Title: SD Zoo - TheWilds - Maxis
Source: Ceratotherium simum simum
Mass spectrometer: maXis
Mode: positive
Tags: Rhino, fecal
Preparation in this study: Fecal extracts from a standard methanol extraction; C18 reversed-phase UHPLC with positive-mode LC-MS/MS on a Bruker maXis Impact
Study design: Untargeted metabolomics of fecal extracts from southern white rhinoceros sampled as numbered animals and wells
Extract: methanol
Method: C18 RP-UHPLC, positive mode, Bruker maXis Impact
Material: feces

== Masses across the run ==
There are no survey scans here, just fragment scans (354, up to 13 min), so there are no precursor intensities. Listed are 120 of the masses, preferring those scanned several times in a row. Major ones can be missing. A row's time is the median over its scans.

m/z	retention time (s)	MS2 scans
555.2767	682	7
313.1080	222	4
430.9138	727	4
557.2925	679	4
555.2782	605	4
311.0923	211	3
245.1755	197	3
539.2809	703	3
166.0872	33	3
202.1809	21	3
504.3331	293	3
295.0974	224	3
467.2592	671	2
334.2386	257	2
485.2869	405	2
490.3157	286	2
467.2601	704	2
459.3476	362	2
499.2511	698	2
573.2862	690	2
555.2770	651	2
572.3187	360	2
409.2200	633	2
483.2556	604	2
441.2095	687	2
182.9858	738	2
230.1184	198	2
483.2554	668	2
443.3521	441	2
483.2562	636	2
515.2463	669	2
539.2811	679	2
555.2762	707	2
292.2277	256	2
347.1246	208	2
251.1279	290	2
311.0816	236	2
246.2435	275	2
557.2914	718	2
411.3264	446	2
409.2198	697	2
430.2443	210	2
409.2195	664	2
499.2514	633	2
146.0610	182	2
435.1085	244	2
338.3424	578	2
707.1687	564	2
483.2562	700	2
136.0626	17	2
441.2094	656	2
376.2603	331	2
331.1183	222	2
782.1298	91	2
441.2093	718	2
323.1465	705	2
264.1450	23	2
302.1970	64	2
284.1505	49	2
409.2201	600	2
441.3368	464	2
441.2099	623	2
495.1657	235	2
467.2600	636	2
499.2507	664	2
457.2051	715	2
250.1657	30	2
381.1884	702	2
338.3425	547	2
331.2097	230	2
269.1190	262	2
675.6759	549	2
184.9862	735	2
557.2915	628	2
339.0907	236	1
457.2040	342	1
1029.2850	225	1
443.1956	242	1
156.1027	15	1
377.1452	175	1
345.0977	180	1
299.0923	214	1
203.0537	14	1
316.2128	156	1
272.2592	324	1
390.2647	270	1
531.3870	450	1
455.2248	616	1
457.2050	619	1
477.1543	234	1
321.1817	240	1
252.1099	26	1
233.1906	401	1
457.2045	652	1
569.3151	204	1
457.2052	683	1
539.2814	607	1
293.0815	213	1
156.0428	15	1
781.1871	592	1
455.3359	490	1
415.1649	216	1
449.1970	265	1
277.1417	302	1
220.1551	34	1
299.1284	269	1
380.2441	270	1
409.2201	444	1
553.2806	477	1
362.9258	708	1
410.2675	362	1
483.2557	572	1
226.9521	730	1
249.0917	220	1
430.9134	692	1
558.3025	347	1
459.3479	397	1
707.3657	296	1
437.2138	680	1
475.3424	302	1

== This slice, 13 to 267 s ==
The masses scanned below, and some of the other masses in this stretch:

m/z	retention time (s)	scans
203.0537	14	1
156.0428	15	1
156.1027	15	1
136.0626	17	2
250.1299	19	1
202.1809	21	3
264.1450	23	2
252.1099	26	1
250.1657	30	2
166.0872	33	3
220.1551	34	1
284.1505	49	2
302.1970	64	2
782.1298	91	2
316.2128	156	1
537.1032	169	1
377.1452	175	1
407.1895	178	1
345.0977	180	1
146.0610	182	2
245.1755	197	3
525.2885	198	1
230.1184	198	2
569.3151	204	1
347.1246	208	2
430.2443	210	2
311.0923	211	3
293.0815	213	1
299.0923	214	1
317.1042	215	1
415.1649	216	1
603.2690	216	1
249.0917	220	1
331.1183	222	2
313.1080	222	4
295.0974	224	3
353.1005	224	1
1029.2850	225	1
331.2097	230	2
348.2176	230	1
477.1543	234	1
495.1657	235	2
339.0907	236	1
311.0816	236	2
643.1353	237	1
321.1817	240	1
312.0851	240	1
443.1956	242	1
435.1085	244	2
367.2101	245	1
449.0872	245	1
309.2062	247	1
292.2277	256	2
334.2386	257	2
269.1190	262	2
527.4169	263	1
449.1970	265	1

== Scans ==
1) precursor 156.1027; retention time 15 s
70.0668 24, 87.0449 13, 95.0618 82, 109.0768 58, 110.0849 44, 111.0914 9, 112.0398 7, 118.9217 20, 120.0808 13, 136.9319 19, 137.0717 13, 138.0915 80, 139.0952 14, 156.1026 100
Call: Ion C8H14NO2+, likely [M+H]+ of C8H13NO2; structure open.

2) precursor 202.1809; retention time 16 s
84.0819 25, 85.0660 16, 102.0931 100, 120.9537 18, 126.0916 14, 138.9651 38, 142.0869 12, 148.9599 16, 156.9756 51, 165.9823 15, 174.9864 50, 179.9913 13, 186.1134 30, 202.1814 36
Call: [M+H]+ of C11H23NO2; best candidate, uncertain: 4-Hydroxy-1-(2-hydroxyethyl)-2,2,6,6-tetramethylpiperidine, CC1(C)CC(O)CC(C)(C)N1CCO. Much of the strong signal is not assigned to this ion.

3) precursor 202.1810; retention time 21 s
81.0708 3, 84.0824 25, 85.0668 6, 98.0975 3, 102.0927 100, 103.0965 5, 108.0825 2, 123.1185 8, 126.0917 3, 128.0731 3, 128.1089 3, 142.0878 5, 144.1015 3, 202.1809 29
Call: Tentative composition C11H24NO2+. A better scan would help confirm this.
Structure candidates for C11H23NO2 [M+H]+, most likely first:
4-Hydroxy-1-(2-hydroxyethyl)-2,2,6,6-tetramethylpiperidine, CC1(C)CC(O)CC(C)(C)N1CCO: 35%
2,2-diethyl-1-hydroxy-6,6-dimethylpiperidin-4-ol, CCC1(CC)CC(O)CC(C)(C)N1O: 3%
something else: 62%
Peak assignments:
84.0824 C5H10N+
85.0668 C5H9O+
102.0927 C5H12NO+
123.1185 C9H15+
202.1809 C11H24NO2+ (precursor)

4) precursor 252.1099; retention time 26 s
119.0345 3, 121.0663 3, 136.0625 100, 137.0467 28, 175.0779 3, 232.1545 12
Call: [M+H]+ of C10H13N5O3; best candidate, uncertain: Deoxyadenosine, Nc1ncnc2c1ncn2C1CC(O)C(CO)O1.
Structure candidates for C10H13N5O3 [M+H]+, most likely first:
Deoxyadenosine, Nc1ncnc2c1ncn2C1CC(O)C(CO)O1: 59%
5'-deoxyadenosine, CC1OC(n2cnc3c(N)ncnc32)C(O)C1O: 4%
cordycepin, Nc1ncnc2c1ncn2C1OC(CO)CC1O: 4%
something else: 33%
Peak assignments:
136.0625 C5H6N5+
137.0467 C5H5N4O+

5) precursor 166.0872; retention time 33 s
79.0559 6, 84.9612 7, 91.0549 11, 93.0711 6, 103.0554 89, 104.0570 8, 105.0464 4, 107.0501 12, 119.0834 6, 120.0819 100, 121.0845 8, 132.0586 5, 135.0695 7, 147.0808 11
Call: Likely Phenylalanine, NC(Cc1ccccc1)C(=O)O (C9H11NO2, [M+H]+). Class: Carboxylic acids and derivatives. A better scan would help confirm this.
Structure candidates for C9H11NO2 [M+H]+, most likely first:
Phenylalanine, NC(Cc1ccccc1)C(=O)O: 84%
something else: 16%
Peak assignments:
79.0559 C6H7+ (C3H5NO2 lost)
91.0549 C7H7+ benzyl/tropylium
93.0711 C7H9+ (C2H3NO2 lost)
103.0554 C8H7+ (CH5NO2 lost)
107.0501 C7H7O+ (C2H5NO lost)
120.0819 C8H10N+ phenylalanine immonium

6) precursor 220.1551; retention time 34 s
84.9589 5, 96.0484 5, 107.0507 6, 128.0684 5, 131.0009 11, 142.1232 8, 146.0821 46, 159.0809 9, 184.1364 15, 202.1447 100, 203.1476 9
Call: [M+H]+ of C10H21NO4; best candidate, uncertain: Miglustat, CCCCN1CC(O)C(O)C(O)C1CO.
Structure candidates for C10H21NO4 [M+H]+, most likely first:
Miglustat, CCCCN1CC(O)C(O)C(O)C1CO: 51%
CCCCCN1CC(O)C(O)C(O)C1O (in silico): 4%
something else: 45%
Peak assignments:
107.0507 C7H7O+
142.1232 C8H16NO+ (C2H6O3 lost)
146.0821 C6H12NO3+ (C4H10O lost)
184.1364 C10H18NO2+ (2 H2O lost)
202.1447 C10H20NO3+ (H2O lost)

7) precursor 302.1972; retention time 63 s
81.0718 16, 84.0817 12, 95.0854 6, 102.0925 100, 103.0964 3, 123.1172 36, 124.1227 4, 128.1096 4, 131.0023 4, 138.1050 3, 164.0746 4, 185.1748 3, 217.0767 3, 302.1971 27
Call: Tentative composition C15H28NO5+. A better scan would help confirm this.
Structure candidates for C15H27NO5 [M+H]+, most likely first:
CC1(C)CC(OC(=O)CCC(=O)O)CC(C)(C)N1CCO: 40%
CC1(C)CC(O)CC(C)(C)N1CCOC(=O)CCC(=O)O: 3%
something else: 57%
Peak assignments:
81.0718 C6H9+
84.0817 C5H10N+
95.0854 C7H11+
102.0925 C5H12NO+
123.1172 C9H15+
302.1971 C15H28NO5+ (precursor)

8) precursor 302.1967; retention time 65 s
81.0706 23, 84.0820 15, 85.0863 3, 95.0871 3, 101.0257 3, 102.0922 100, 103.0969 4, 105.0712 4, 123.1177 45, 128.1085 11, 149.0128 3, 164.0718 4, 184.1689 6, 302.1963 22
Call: [M+H]+ of C15H27NO5; best candidate, uncertain: CC1(C)CC(OC(=O)CCC(=O)O)CC(C)(C)N1CCO. A better scan would help confirm this.
Structure candidates for C15H27NO5 [M+H]+, most likely first:
CC1(C)CC(OC(=O)CCC(=O)O)CC(C)(C)N1CCO: 51%
CC1(C)CC(O)CC(C)(C)N1CCOC(=O)CCC(=O)O: 4%
CCON1C(C)(C)CC(OC(=O)CCC(=O)O)CC1(C)C: 3%
CC(O)N1C(C)(C)CC(OC(=O)CCC(=O)O)CC1(C)C: 3%
something else: 39%
Peak assignments:
81.0706 C6H9+
84.0820 C5H10N+
102.0922 C5H12NO+
123.1177 C9H15+
128.1085 C7H14NO+
184.1689 C11H22NO+
302.1963 C15H28NO5+ (precursor)

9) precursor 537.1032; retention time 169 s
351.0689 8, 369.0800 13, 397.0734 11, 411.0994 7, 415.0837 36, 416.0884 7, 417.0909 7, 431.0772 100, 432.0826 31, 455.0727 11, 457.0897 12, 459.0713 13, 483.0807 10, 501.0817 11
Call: Ion C27H21O12+, likely [M+H]+ of C27H20O12; structure open.
Peak assignments:
397.0734 C24H13O6+
415.0837 C24H15O7+
431.0772 C24H15O8+
457.0897 C26H17O8+ (CH4O4 lost)
459.0713 C25H15O9+ (C2H6O3 lost)
501.0817 C27H17O10+ (2 H2O lost)

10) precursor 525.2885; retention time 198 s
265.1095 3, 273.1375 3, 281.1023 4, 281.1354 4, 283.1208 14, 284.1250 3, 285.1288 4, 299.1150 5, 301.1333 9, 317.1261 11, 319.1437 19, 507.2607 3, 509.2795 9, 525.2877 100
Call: Tentative composition C22H46NaO12+. Another ion of the same compound would help confirm this.

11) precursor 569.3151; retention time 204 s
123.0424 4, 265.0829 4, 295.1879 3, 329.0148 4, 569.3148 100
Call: Likely dodecaethylene glycol, OCCOCCOCCOCCOCCOCCOCCOCCOCCOCCOCCOCCO (C24H50O13, [M+Na]+). Class: Organooxygen compounds. Another ion of the same compound would help confirm this.

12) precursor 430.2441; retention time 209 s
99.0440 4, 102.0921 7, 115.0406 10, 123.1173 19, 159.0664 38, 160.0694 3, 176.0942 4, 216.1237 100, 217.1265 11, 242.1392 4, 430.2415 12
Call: Likely COC(=O)CCC(=O)OCCN1C(C)(C)CC(OC(=O)CCC(=O)OC)CC1(C)C (C21H35NO8, [M+H]+). Class: Carboxylic acids and derivatives.
Structure candidates for C21H35NO8 [M+H]+, most likely first:
COC(=O)CCC(=O)OCCN1C(C)(C)CC(OC(=O)CCC(=O)OC)CC1(C)C: 78%
something else: 22%
Peak assignments:
99.0440 C5H7O2+
102.0921 C5H12NO+
115.0406 C5H7O3+
123.1173 C9H15+
159.0664 C7H11O4+
176.0942 C7H14NO4+
216.1237 C10H18NO4+
242.1392 C12H20NO4+
430.2415 C21H36NO8+ (precursor)

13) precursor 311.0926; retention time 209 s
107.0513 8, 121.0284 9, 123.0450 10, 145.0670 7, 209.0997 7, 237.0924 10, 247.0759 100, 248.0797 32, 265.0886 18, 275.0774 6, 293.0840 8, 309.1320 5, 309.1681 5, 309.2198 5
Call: Ion C18H15O5+, likely [M+H]+ of C18H14O5; structure open.
Peak assignments:
107.0513 C7H7O+
121.0284 C7H5O2+
145.0670 C10H9O+
209.0997 C15H13O+
237.0924 C16H13O2+ (C2H2O3 lost)
247.0759 C17H11O2+ (CH2O2 + H2O lost)
265.0886 C17H13O3+ (CH2O2 lost)
293.0840 C18H13O4+ (H2O lost)

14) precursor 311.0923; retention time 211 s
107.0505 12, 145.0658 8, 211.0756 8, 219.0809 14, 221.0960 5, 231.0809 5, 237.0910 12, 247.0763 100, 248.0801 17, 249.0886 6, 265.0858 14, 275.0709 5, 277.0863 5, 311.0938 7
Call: Ion C18H15O5+, likely [M+H]+ of C18H14O5; structure open.
Peak assignments:
107.0505 C7H7O+
145.0658 C10H9O+
211.0756 C14H11O2+
219.0809 C16H11O+ (C2H4O4 lost)
221.0960 C16H13O+ (C2H2O4 lost)
231.0809 C17H11O+ (CH4O4 lost)
237.0910 C16H13O2+ (C2H2O3 lost)
247.0763 C17H11O2+ (CH2O2 + H2O lost)
265.0858 C17H13O3+ (CH2O2 lost)
275.0709 C18H11O3+ (2 H2O lost)
311.0938 C18H15O5+ (precursor)

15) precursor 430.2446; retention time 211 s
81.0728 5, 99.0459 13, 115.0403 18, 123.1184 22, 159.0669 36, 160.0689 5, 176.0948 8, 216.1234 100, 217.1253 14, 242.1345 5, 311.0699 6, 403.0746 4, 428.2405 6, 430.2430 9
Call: Likely COC(=O)CCC(=O)OCCN1C(C)(C)CC(OC(=O)CCC(=O)OC)CC1(C)C (C21H35NO8, [M+H]+). Class: Carboxylic acids and derivatives.
Structure candidates for C21H35NO8 [M+H]+, most likely first:
COC(=O)CCC(=O)OCCN1C(C)(C)CC(OC(=O)CCC(=O)OC)CC1(C)C: 76%
something else: 24%
Peak assignments:
99.0459 C5H7O2+
115.0403 C5H7O3+
123.1184 C9H15+
159.0669 C7H11O4+
176.0948 C7H14NO4+
216.1234 C10H18NO4+

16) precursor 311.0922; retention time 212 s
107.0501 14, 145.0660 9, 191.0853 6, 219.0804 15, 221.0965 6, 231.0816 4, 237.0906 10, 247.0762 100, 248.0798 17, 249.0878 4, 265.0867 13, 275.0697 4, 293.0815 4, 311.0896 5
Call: Ion C18H15O5+, likely [M+H]+ of C18H14O5; structure open.
Peak assignments:
107.0501 C7H7O+
145.0660 C10H9O+
191.0853 C15H11+
219.0804 C16H11O+ (C2H4O4 lost)
221.0965 C16H13O+ (C2H2O4 lost)
231.0816 C17H11O+ (CH4O4 lost)
237.0906 C16H13O2+ (C2H2O3 lost)
247.0762 C17H11O2+ (CH2O2 + H2O lost)
265.0867 C17H13O3+ (CH2O2 lost)

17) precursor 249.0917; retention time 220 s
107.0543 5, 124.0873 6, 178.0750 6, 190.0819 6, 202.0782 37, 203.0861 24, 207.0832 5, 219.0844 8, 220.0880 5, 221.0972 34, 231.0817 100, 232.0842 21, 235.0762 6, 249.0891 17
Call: Ion C17H13O2+, likely [M+H]+ of C17H12O2; structure open.
Structure candidates for C17H12O2 [M+H]+, most likely first:
3,3'-spirobi[indene]-4,4'-diol, Oc1cccc2c1C1(C=C2)C=Cc2cccc(O)c21: 8%
10,12-dihydrobenzo[b]xanthen-9-one, O=C1C=Cc2cc3c(cc2C1)Cc1ccccc1O3: 6%
something else: 86%
Peak assignments:
203.0861 C16H11+ (CH2O2 lost)
207.0832 C15H11O+ (C2H2O lost)
219.0844 C16H11O+ (CH2O lost)
221.0972 C16H13O+ (CO lost)
231.0817 C17H11O+ (H2O lost)
235.0762 C16H11O2+ (CH2 lost)

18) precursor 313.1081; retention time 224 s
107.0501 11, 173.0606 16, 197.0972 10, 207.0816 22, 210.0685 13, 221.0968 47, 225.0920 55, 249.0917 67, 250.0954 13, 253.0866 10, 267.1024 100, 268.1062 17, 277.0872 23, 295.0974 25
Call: Ion C18H17O5+, likely [M+H]+ of C18H16O5; structure open.
Peak assignments:
107.0501 C7H7O+
173.0606 C11H9O2+
197.0972 C14H13O+
207.0816 C15H11O+
221.0968 C16H13O+ (C2H4O4 lost)
225.0920 C15H13O2+ (C3H4O3 lost)
249.0917 C17H13O2+ (CH2O2 + H2O lost)
253.0866 C16H13O3+ (C2H4O2 lost)
267.1024 C17H15O3+ (CH2O2 lost)
277.0872 C18H13O3+ (2 H2O lost)
295.0974 C18H15O4+ (H2O lost)

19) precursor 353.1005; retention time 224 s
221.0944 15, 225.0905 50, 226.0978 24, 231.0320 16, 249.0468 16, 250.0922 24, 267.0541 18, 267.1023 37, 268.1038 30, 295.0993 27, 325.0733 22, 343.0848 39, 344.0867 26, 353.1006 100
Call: Tentative composition C18H18NaO6+. A better scan would help confirm this.
Peak assignments:
221.0944 C14H14NaO+
231.0320 C12H7O5+
325.0733 C16H14NaO6+ (C2H4 lost)
353.1006 C18H18NaO6+ (precursor)

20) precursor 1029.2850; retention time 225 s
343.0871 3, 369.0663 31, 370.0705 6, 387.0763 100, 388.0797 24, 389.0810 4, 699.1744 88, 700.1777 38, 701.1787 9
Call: Ion C46H54NaO25+, likely [M+Na]+ of C46H54O25; structure open. Another ion of the same compound would help confirm this.

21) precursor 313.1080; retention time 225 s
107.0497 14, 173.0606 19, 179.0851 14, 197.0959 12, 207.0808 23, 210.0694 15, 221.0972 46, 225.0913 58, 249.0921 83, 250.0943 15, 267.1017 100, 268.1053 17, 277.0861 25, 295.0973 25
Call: Ion C18H17O5+, likely [M+H]+ of C18H16O5; structure open.
Peak assignments:
107.0497 C7H7O+
173.0606 C11H9O2+
179.0851 C14H11+
197.0959 C14H13O+
207.0808 C15H11O+
221.0972 C16H13O+ (C2H4O4 lost)
225.0913 C15H13O2+ (C3H4O3 lost)
249.0921 C17H13O2+ (CH2O2 + H2O lost)
267.1017 C17H15O3+ (CH2O2 lost)
277.0861 C18H13O3+ (2 H2O lost)
295.0973 C18H15O4+ (H2O lost)

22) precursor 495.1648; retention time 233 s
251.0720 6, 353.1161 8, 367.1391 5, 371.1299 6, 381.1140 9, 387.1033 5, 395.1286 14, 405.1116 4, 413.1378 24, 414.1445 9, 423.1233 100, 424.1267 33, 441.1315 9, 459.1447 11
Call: Tentative composition C27H27O9+.
Peak assignments:
251.0720 C16H11O3+
353.1161 C24H17O3+
371.1299 C24H19O4+
381.1140 C25H17O4+
395.1286 C26H19O4+
405.1116 C27H17O4+
413.1378 C26H21O5+
423.1233 C27H19O5+
441.1315 C27H21O6+ (3 H2O lost)
459.1447 C27H23O7+ (2 H2O lost)

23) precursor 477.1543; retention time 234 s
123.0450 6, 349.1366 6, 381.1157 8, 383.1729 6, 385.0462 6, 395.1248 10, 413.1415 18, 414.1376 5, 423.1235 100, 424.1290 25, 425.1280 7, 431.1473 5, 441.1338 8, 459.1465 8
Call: Ion C27H25O8+, likely [M+H]+ of C27H24O8; structure open.
Peak assignments:
381.1157 C25H17O4+
413.1415 C26H21O5+ (CH2O2 + H2O lost)
423.1235 C27H19O5+ (3 H2O lost)
431.1473 C26H23O6+ (CH2O2 lost)
441.1338 C27H21O6+ (2 H2O lost)
459.1465 C27H23O7+ (H2O lost)

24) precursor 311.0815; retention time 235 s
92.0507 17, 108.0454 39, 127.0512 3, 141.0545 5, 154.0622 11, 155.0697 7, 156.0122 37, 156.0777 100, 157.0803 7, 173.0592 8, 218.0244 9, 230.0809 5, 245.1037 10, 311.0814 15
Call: Likely Sulfadimethoxine, COc1cc(NS(=O)(=O)c2ccc(N)cc2)nc(OC)n1 (C12H14N4O4S, [M+H]+). Class: Benzene and substituted derivatives.
Structure candidates for C12H14N4O4S [M+H]+, most likely first:
Sulfadimethoxine, COc1cc(NS(=O)(=O)c2ccc(N)cc2)nc(OC)n1: 79%
sulphamoprine, COc1cc(OC)nc(NS(=O)(=O)c2ccc(N)cc2)n1: 9%
Sulfadoxine, COc1ncnc(NS(=O)(=O)c2ccc(N)cc2)c1OC: 5%
something else: 7%
Peak assignments:
92.0507 C6H6N+
108.0454 C6H6NO+
141.0545 C7H9O3+
154.0622 C6H8N3O2+
156.0122 C6H6NO2S+
156.0777 C6H10N3O2+
218.0244 C6H8N3O4S+ (C6H7N lost)
245.1037 C12H13N4O2+ (H2O2S lost)
311.0814 C12H15N4O4S+ (precursor)

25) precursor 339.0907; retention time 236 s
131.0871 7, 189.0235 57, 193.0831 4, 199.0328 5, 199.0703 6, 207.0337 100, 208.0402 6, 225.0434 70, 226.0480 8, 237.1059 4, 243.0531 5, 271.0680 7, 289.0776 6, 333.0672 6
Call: Reads as siloxane background ion.

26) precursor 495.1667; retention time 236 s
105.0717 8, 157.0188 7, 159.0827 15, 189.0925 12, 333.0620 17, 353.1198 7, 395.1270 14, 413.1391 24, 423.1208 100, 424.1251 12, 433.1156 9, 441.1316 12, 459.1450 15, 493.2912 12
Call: Tentative composition C27H27O9+. Another ion of the same compound would help confirm this.
Peak assignments:
105.0717 C8H9+
159.0827 C11H11O+
189.0925 C12H13O2+
333.0620 C16H13O8+
353.1198 C24H17O3+
395.1270 C26H19O4+
413.1391 C26H21O5+
423.1208 C27H19O5+
441.1316 C27H21O6+ (3 H2O lost)
459.1450 C27H23O7+ (2 H2O lost)

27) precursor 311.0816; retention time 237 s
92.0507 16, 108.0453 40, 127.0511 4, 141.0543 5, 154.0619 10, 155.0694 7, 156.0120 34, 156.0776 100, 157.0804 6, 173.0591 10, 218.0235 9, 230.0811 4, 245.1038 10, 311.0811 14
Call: Likely Sulfadimethoxine, COc1cc(NS(=O)(=O)c2ccc(N)cc2)nc(OC)n1 (C12H14N4O4S, [M+H]+). Class: Benzene and substituted derivatives.
Structure candidates for C12H14N4O4S [M+H]+, most likely first:
Sulfadimethoxine, COc1cc(NS(=O)(=O)c2ccc(N)cc2)nc(OC)n1: 79%
sulphamoprine, COc1cc(OC)nc(NS(=O)(=O)c2ccc(N)cc2)n1: 9%
Sulfadoxine, COc1ncnc(NS(=O)(=O)c2ccc(N)cc2)c1OC: 5%
something else: 7%
Peak assignments:
92.0507 C6H6N+
108.0453 C6H6NO+
154.0619 C6H8N3O2+
156.0120 C6H6NO2S+
156.0776 C6H10N3O2+
245.1038 C12H13N4O2+ (H2O2S lost)
311.0811 C12H15N4O4S+ (precursor)

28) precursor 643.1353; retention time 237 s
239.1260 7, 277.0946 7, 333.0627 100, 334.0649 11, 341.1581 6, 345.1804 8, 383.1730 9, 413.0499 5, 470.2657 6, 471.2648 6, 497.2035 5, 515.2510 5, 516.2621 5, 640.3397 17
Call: Elutes with scan 24, and together they fit one molecule, C12H14N4O4S, as [M+H]+ there and [2M+Na]+ here. Likely Sulfadimethoxine, COc1cc(NS(=O)(=O)c2ccc(N)cc2)nc(OC)n1 (C12H14N4O4S, [2M+Na]+). Class: Benzene and substituted derivatives. Another ion of the same compound would help confirm this.

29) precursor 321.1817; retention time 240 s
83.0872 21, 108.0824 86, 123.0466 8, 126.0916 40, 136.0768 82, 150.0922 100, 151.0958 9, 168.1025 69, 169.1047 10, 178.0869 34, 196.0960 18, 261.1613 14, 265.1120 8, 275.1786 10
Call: Ion C17H25N2O4+, likely [M+H]+ of C17H24N2O4; structure open. A better scan would help confirm this.
Peak assignments:
83.0872 C6H11+
108.0824 C7H10N+
126.0916 C7H12NO+
136.0768 C8H10NO+
150.0922 C9H12NO+
168.1025 C9H14NO2+
178.0869 C10H12NO2+
196.0960 C10H14NO3+
261.1613 C15H21N2O2+ (C2H4O2 lost)
275.1786 C16H23N2O2+ (CH2O2 lost)

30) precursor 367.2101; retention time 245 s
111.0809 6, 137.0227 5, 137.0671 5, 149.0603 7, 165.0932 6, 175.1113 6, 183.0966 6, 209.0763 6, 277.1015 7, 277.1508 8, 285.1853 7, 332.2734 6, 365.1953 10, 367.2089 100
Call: Tentative composition C18H32NaO6+. A better scan would help confirm this.

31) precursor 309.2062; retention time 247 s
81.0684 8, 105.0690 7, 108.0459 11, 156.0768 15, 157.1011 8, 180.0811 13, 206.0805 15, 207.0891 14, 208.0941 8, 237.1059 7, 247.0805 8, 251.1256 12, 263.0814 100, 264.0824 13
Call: Tentative composition C18H29O4+. A better scan would help confirm this. Much of the strong signal is not assigned to this ion.

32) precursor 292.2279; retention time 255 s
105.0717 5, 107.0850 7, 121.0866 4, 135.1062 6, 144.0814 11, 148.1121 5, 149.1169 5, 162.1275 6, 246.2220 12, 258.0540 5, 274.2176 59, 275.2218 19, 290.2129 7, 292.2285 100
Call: Ion C18H30NO2+, likely [M+H]+ of C18H29NO2; structure open.
Peak assignments:
105.0717 C8H9+
107.0850 C8H11+
144.0814 C10H10N+
148.1121 C10H14N+
162.1275 C11H16N+
246.2220 C17H28N+ (CH2O2 lost)
274.2176 C18H28NO+ (H2O lost)
292.2285 C18H30NO2+ (precursor)

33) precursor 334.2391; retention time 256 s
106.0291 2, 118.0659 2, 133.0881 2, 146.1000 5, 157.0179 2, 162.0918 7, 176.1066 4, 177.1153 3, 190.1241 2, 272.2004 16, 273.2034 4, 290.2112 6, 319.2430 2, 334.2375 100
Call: Ion C20H32NO3+, likely [M+H]+ of C20H31NO3; structure open.
Peak assignments:
106.0291 C6H4NO+
118.0659 C8H8N+
162.0918 C10H12NO+
176.1066 C11H14NO+
190.1241 C12H16NO+
272.2004 C18H26NO+ (C2H6O2 lost)
290.2112 C18H28NO2+ (C2H4O lost)
334.2375 C20H32NO3+ (precursor)

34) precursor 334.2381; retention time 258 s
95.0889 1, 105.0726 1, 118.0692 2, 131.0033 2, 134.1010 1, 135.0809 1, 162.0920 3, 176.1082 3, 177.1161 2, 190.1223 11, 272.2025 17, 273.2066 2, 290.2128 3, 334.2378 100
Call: Tentative composition C20H32NO3+.
Peak assignments:
135.0809 C9H11O+
162.0920 C10H12NO+
176.1082 C11H14NO+
190.1223 C12H16NO+
272.2025 C18H26NO+ (C2H6O2 lost)
290.2128 C18H28NO2+ (C2H4O lost)
334.2378 C20H32NO3+ (precursor)

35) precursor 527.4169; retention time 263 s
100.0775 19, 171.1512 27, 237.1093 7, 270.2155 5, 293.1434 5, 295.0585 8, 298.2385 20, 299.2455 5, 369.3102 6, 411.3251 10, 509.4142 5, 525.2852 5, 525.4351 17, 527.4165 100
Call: Ion C28H55N4O5+, likely [M+H]+ of C28H54N4O5; structure open. A better scan would help confirm this.
Peak assignments:
100.0775 C5H10NO+
171.1512 C9H19N2O+
298.2385 C17H32NO3+
299.2455 C15H31N4O2+
369.3102 C21H41N2O3+
411.3251 C23H43N2O4+
509.4142 C28H53N4O4+ (H2O lost)
527.4165 C28H55N4O5+ (precursor)

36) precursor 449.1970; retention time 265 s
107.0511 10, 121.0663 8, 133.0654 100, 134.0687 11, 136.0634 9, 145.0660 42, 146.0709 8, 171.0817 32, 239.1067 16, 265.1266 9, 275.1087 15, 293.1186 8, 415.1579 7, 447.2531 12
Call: Ion C27H29O6+, likely [M+H]+ of C27H28O6; structure open.
Peak assignments:
107.0511 C7H7O+
121.0663 C8H9O+
133.0654 C9H9O+
145.0660 C10H9O+
171.0817 C12H11O+
239.1067 C16H15O2+
265.1266 C18H17O2+
275.1087 C19H15O2+
293.1186 C19H17O3+
415.1579 C26H23O5+

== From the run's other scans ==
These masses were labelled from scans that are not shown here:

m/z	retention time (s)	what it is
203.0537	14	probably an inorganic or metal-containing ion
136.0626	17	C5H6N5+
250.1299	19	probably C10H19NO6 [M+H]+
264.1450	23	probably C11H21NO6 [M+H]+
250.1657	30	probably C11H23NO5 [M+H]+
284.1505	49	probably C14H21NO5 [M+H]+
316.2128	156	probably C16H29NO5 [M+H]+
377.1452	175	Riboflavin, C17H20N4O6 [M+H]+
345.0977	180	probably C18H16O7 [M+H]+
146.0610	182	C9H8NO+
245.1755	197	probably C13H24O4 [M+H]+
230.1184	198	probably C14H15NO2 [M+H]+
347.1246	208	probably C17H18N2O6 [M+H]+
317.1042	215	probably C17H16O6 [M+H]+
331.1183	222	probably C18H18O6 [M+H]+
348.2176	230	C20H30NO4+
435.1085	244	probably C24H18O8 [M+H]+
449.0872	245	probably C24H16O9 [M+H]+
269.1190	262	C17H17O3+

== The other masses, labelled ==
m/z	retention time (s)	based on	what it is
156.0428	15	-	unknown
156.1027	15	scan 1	probably C8H13NO2 [M+H]+
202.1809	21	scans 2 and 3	tentatively 4-Hydroxy-1-(2-hydroxyethyl)-2,2,6,6-tetramethylpiperidine, C11H23NO2 [M+H]+ (the spectrum may be mixed), usually a lab contaminant
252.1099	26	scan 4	tentatively Deoxyadenosine, C10H13N5O3 [M+H]+
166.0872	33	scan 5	likely Phenylalanine, C9H11NO2 [M+H]+
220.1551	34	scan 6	tentatively Miglustat, C10H21NO4 [M+H]+
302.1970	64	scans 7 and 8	tentatively CC1(C)CC(OC(=O)CCC(=O)O)CC(C)(C)N1CCO, C15H27NO5 [M+H]+, usually a lab contaminant
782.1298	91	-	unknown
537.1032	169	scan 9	probably C27H20O12 [M+H]+
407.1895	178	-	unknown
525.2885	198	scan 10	tentatively C22H46NaO12+
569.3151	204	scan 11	likely dodecaethylene glycol, C24H50O13 [M+Na]+, usually a lab contaminant
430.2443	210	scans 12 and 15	likely COC(=O)CCC(=O)OCCN1C(C)(C)CC(OC(=O)CCC(=O)OC)CC1(C)C, C21H35NO8 [M+H]+, usually a lab contaminant
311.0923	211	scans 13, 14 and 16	probably C18H14O5 [M+H]+
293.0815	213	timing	probably [M+H-H2O]+ of the molecule that gives 311.0923 (C18H14O5)
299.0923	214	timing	probably [M+H-H2O]+ of the molecule that gives 317.1042 (C17H16O6)
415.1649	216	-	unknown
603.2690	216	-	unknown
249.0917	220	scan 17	probably C17H12O2 [M+H]+
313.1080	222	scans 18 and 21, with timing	probably [M+H-H2O]+ of the molecule that gives 331.1183 (C18H18O6)
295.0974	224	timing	probably [M+H-2H2O]+ of the molecule that gives 331.1183 (C18H18O6)
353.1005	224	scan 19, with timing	probably [M+Na]+ of the molecule that gives 331.1183 (C18H18O6)
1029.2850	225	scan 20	probably C46H54O25 [M+Na]+
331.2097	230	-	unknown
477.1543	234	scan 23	probably C27H24O8 [M+H]+
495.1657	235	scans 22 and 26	tentatively C27H27O9+
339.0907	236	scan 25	probably a siloxane background ion
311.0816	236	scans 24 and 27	likely Sulfadimethoxine, C12H14N4O4S [M+H]+, often an added standard
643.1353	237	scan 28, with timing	probably [2M+Na]+ of the molecule that gives 311.0816 (likely Sulfadimethoxine), often an added standard
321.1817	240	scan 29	probably C17H24N2O4 [M+H]+
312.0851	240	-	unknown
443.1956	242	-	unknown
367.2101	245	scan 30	tentatively C18H32NaO6+
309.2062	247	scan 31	tentatively C18H29O4+ (the spectrum may be mixed)
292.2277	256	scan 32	probably C18H29NO2 [M+H]+
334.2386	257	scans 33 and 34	probably C20H31NO3 [M+H]+
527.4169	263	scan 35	probably C28H54N4O5 [M+H]+
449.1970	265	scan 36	probably C27H28O6 [M+H]+

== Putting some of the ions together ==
- At 211 s, 2 masses probably come from one molecule, C18H14O5: 311.0923 [M+H]+ and 293.0815 [M+H-H2O]+.
- At 215 s, 2 masses probably come from one molecule, C17H16O6: 317.1042 [M+H]+ and 299.0923 [M+H-H2O]+.
- At 222 s, 4 masses probably come from one molecule, C18H18O6: 331.1183 [M+H]+, 353.1005 [M+Na]+, 313.1080 [M+H-H2O]+ and 295.0974 [M+H-2H2O]+.
- At 236 s, 2 masses probably come from one molecule, likely Sulfadimethoxine (C12H14N4O4S), often an added standard: 311.0816 [M+H]+ and 643.1353 [2M+Na]+.